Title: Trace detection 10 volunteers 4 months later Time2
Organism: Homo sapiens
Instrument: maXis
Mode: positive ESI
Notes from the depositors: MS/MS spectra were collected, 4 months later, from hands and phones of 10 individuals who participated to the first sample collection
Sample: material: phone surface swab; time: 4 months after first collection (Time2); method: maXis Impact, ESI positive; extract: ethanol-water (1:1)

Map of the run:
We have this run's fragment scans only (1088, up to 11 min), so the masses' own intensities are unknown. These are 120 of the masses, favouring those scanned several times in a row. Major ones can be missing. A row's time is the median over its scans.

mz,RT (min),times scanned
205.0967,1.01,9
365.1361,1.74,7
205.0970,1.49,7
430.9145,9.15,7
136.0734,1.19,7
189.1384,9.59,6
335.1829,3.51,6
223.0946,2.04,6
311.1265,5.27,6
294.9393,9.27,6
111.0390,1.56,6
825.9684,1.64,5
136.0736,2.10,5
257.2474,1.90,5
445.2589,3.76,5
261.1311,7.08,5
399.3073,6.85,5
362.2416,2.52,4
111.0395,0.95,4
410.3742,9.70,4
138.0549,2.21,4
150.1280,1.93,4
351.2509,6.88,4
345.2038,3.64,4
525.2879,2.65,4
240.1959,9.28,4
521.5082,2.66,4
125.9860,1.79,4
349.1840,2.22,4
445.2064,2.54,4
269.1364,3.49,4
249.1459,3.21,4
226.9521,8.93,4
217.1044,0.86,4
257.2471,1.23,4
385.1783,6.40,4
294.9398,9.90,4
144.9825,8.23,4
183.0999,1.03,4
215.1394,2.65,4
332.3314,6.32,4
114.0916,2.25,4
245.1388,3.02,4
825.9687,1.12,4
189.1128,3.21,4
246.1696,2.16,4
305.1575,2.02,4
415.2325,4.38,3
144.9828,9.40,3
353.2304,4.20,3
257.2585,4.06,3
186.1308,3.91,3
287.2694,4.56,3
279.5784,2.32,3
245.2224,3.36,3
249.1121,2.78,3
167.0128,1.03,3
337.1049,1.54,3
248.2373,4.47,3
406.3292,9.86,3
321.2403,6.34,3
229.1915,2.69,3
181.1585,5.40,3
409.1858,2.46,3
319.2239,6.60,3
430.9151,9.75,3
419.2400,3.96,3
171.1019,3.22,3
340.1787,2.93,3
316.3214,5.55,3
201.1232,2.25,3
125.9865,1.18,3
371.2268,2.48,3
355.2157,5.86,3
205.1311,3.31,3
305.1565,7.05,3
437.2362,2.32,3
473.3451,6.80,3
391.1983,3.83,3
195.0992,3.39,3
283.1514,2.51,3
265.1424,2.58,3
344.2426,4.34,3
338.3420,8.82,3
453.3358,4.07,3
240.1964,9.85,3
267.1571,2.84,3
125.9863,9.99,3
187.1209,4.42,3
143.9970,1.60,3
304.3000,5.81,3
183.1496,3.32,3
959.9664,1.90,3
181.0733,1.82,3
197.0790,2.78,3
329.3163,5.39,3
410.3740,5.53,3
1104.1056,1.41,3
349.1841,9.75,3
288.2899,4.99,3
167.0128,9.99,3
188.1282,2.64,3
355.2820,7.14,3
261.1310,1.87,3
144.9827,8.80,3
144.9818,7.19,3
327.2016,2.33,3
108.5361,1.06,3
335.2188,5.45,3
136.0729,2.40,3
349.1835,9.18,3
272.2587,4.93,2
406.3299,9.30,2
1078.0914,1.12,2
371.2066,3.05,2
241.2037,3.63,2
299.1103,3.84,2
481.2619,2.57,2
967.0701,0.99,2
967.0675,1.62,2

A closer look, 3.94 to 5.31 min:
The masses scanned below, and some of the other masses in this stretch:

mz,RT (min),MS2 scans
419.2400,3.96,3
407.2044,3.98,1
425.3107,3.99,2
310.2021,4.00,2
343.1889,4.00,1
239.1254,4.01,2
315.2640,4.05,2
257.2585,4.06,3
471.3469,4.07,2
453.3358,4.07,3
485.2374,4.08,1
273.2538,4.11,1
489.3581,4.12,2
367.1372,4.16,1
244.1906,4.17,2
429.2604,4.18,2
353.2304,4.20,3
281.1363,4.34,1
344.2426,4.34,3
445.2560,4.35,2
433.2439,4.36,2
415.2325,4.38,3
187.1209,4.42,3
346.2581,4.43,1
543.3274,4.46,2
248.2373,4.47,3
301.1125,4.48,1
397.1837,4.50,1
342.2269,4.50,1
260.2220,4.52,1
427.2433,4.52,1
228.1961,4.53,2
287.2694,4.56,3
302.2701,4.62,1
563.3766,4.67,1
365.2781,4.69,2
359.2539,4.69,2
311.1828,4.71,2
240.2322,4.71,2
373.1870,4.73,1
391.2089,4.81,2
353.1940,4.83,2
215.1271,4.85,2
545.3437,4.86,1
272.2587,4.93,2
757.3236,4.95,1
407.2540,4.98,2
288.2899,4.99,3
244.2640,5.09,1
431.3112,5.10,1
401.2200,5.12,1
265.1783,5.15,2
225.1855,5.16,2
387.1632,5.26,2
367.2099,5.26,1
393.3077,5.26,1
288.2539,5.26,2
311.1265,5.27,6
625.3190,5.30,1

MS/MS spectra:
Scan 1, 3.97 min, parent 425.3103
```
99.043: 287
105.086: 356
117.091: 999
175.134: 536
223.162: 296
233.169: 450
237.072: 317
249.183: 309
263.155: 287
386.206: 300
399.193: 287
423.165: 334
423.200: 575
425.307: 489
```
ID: [M+H]+ of C21H44O8; a weak lead is PPG (7), CC(O)COC(C)COC(C)COC(C)COC(C)COC(C)COC(C)CO or something close to it. Much of the strong signal is not assigned to this ion.

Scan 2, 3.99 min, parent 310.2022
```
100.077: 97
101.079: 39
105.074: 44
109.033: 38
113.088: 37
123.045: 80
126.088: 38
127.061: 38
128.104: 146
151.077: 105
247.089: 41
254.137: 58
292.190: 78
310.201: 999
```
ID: Ion formula probably C17H28NO4+.

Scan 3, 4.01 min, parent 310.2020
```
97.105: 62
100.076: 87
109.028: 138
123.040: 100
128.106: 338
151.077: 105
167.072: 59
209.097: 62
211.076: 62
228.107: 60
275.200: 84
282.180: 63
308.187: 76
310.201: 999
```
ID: Ion formula probably C17H28NO4+.

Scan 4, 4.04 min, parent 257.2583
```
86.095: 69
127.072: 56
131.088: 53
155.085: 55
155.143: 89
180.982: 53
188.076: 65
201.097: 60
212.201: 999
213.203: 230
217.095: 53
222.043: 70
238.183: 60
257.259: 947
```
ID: Ion formula probably C15H33N2O+.
Peak assignments:
  257.259 precursor
  212.201 C13H26NO+ (C2H7N lost)
  155.143 C10H19O+ (C5H14N2 lost)
  86.095 C5H12N+ (C10H21NO lost)
Candidates for C15H32N2O [M+H]+, with the chance of each:
  pemerid, CN(C)CCCOC1CC(C)(C)N(C)C(C)(C)C1 0.23
  N-[3-(dimethylamino)propyl]decanamide, CCCCCCCCCC(=O)NCCCN(C)C 0.08
  N-[3-(ethylamino)propyl]decanamide, CCCCCCCCCC(=O)NCCCNCC 0.07
  N-[2-(dimethylamino)ethyl]undecanamide, CCCCCCCCCCC(=O)NCCN(C)C 0.06
  other 0.56

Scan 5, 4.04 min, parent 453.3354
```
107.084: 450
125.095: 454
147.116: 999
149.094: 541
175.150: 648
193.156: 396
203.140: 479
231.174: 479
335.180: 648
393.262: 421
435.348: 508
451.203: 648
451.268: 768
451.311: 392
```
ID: Ion formula probably C30H45O3+. Much of the strong signal is not assigned to this ion.

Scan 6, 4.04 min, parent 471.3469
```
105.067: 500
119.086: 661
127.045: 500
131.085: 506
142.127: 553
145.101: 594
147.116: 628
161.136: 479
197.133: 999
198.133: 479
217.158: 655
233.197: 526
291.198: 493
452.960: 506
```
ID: Composition C30H47O4+; not identified further.

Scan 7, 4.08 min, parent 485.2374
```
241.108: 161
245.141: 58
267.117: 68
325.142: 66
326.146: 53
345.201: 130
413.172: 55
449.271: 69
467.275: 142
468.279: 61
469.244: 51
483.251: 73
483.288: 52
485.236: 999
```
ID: Ion formula probably C22H38NaO10+. Another ion of the same compound would help confirm this.

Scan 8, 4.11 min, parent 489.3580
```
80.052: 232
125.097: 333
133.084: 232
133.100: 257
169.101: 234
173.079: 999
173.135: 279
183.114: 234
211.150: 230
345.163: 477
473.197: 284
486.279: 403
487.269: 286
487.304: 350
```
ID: Ion formula probably C30H49O5+. Another ion of the same compound would help confirm this. Much of the strong signal is not assigned to this ion.

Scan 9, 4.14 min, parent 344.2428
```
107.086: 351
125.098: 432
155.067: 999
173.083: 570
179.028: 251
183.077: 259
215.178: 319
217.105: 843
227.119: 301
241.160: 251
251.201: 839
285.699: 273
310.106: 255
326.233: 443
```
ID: Ion formula probably C18H34NO5+. This scan alone may not settle the call.
Peak assignments:
  326.233 C18H32NO4+ (H2O lost)
  251.201 C16H27O2+ (C2H7NO3 lost)
  241.160 C17H21O+
  217.105 C10H17O5+ (C8H17N lost)
  215.178 C16H23+
  125.098 C8H13O+
  107.086 C8H11+

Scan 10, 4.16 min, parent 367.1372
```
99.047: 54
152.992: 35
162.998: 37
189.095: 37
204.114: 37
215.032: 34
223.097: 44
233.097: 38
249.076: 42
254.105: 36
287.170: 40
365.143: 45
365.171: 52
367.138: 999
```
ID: Ion formula probably C16H24NaO8+. Another ion of the same compound would help confirm this.

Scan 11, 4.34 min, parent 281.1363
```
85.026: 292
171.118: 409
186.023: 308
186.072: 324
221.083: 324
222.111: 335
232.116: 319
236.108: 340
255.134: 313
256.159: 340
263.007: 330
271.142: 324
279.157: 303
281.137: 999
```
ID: Composition C13H22NaO5+; not identified further. Another ion of the same compound would help confirm this. Much of the strong signal is not assigned to this ion.

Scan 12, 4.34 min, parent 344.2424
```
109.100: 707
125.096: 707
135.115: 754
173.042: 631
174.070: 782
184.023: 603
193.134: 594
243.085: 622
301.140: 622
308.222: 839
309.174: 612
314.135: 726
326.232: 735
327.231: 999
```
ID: Ion formula probably C18H34NO5+.

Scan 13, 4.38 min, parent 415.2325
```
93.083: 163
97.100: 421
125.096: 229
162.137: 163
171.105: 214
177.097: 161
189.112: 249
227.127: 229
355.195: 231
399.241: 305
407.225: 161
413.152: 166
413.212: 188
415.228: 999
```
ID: Ion formula probably C21H35O8+. Another ion of the same compound would help confirm this. Much of the strong signal is not assigned to this ion.

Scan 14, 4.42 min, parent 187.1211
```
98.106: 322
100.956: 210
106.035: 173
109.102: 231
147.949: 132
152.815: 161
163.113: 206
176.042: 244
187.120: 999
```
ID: Ion formula probably C10H16N2Na+. Another ion of the same compound would help confirm this.

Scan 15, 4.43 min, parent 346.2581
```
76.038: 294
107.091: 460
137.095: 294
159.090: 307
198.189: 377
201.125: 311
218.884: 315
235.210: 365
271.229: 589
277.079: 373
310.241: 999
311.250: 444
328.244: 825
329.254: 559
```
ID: Ion formula probably C18H36NO5+.

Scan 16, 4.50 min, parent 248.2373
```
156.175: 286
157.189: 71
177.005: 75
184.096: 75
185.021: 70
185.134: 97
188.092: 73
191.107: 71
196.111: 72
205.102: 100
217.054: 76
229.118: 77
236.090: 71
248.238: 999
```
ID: Ion formula probably C17H30N+.

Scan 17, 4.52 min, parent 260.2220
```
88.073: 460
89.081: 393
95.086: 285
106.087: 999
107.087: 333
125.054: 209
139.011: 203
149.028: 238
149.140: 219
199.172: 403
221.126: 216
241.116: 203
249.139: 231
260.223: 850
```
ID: Ion formula probably C14H30NO3+. Much of the strong signal is not assigned to this ion.

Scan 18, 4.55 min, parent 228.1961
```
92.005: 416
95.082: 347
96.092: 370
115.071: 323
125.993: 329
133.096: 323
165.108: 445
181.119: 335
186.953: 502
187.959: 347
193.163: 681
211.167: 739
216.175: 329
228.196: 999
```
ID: Ion formula probably C13H26NO2+. Much of the strong signal is not assigned to this ion.

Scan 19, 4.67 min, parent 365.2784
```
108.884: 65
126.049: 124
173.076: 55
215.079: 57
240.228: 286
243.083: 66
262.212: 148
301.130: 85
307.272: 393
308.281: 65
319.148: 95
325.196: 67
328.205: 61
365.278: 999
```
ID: [M+Na]+ of C19H38N2O3; a weak lead is Lauramidopropyl betaine, CCCCCCCCCCCC(=O)NCCC[N+](C)(C)CC(=O)[O-] or something close to it.

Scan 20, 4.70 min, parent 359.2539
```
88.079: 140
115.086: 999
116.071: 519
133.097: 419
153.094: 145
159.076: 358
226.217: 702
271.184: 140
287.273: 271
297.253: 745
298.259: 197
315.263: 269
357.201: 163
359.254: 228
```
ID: Ion formula probably C18H35N2O5+.
Peak assignments:
  359.254 precursor
  315.263 C17H35N2O3+ (CO2 lost)
  297.253 C17H33N2O2+ (CH2O3 lost)
  226.217 C14H28NO+ (C4H7NO4 lost)
  159.076 C6H11N2O3+
  133.097 C5H13N2O2+
  116.071 C5H10NO2+
  115.086 C5H11N2O+

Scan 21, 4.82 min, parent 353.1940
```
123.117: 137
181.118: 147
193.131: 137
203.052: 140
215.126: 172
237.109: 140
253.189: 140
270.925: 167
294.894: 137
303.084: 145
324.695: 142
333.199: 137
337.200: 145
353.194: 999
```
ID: Ion formula probably C17H30NaO6+. Another ion of the same compound would help confirm this.

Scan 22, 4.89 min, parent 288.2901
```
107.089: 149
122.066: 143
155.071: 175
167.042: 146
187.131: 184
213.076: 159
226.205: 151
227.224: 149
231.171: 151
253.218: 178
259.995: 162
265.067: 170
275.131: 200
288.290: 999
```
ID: Ion formula probably C17H38NO2+. This scan alone may not settle the call. Much of the strong signal is not assigned to this ion.

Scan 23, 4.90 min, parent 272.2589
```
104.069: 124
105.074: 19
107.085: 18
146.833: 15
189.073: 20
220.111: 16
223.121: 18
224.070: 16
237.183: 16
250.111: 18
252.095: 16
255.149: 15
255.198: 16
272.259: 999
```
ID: Ion formula probably C16H34NO2+.

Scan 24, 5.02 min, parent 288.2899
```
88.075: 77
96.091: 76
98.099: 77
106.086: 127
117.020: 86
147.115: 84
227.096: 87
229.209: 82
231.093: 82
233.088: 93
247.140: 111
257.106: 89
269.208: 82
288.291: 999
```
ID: Ion formula probably C17H38NO2+.

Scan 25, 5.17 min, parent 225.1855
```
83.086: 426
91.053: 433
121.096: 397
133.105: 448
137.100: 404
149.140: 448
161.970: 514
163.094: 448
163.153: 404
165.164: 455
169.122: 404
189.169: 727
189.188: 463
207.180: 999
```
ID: Ion formula probably C14H25O2+. Much of the strong signal is not assigned to this ion.

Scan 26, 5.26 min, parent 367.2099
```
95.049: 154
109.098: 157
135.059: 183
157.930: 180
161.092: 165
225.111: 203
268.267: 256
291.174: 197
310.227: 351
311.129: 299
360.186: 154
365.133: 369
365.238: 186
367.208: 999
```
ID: Ion formula probably C18H32NaO6+. Another ion of the same compound would help confirm this. Much of the strong signal is not assigned to this ion.

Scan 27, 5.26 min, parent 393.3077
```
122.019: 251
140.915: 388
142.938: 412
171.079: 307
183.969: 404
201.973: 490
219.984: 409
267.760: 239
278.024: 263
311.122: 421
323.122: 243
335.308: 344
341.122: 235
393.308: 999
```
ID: Ion formula probably C21H42N2NaO3+. Another ion of the same compound would help confirm this. Much of the strong signal is not assigned to this ion.

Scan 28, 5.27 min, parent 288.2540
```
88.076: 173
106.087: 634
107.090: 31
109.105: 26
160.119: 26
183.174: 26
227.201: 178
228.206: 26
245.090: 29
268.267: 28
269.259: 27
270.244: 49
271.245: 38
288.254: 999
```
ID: [M+H]+ of C16H33NO3; a weak lead is Lauryl diethanolamide, CCCCCCCCCCCC(=O)N(CCO)CCO or something close to it. This scan alone may not settle the call.
Peak assignments:
  288.254 precursor
  270.244 C16H32NO2+ (H2O lost)
  227.201 C14H27O2+ (C2H7NO lost)
  183.174 C12H23O+ (C4H11NO2 lost)
  106.087 C4H12NO2+ (C12H22O lost)
  88.076 C4H10NO+

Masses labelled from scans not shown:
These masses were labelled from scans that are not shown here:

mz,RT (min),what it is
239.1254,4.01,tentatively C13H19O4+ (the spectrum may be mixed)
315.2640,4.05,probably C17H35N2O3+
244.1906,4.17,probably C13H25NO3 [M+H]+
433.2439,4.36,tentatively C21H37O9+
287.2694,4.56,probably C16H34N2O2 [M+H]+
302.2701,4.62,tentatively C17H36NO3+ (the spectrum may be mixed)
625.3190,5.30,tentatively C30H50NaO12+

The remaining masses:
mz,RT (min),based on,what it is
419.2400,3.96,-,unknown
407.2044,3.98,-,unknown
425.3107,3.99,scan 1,"tentatively PPG (7) or an isomer, C21H44O8 [M+H]+ (the spectrum may be mixed), usually a lab contaminant"
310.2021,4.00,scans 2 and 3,tentatively C17H28NO4+
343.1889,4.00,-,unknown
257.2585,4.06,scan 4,tentatively C15H33N2O+
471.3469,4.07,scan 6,probably C30H47O4+
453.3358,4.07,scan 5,tentatively C30H45O3+ (the spectrum may be mixed)
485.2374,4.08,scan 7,tentatively C22H38NaO10+
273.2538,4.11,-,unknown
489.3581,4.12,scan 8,tentatively C30H49O5+ (the spectrum may be mixed)
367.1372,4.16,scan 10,tentatively C16H24NaO8+
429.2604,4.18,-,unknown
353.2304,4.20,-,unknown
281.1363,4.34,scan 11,probably C13H22NaO5+ (the spectrum may be mixed)
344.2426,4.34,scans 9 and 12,tentatively C18H34NO5+
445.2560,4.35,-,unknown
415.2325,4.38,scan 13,tentatively C21H35O8+ (the spectrum may be mixed)
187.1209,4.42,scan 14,tentatively C10H16N2Na+
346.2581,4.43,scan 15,tentatively C18H36NO5+
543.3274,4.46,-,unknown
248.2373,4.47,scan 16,tentatively C17H30N+
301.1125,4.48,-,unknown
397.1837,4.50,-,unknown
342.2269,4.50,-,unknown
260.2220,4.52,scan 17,tentatively C14H30NO3+ (the spectrum may be mixed)
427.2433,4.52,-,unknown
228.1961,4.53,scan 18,tentatively C13H26NO2+ (the spectrum may be mixed)
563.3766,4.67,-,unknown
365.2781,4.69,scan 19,"tentatively Lauramidopropyl betaine or an isomer, C19H38N2O3 [M+Na]+, usually a lab contaminant"
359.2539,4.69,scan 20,tentatively C18H35N2O5+
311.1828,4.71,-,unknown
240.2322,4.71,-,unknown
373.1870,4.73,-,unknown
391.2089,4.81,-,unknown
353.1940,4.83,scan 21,tentatively C17H30NaO6+
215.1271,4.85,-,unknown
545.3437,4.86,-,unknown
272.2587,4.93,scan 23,tentatively C16H34NO2+
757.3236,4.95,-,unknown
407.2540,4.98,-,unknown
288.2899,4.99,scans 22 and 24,tentatively C17H38NO2+ (the spectrum may be mixed)
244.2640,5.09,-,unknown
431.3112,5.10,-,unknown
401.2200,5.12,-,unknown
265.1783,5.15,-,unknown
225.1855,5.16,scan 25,tentatively C14H25O2+ (the spectrum may be mixed)
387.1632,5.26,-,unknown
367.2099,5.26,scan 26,tentatively C18H32NaO6+ (the spectrum may be mixed)
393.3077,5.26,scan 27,tentatively C21H42N2NaO3+ (the spectrum may be mixed)
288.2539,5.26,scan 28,"tentatively Lauryl diethanolamide or an isomer, C16H33NO3 [M+H]+, usually a lab contaminant"
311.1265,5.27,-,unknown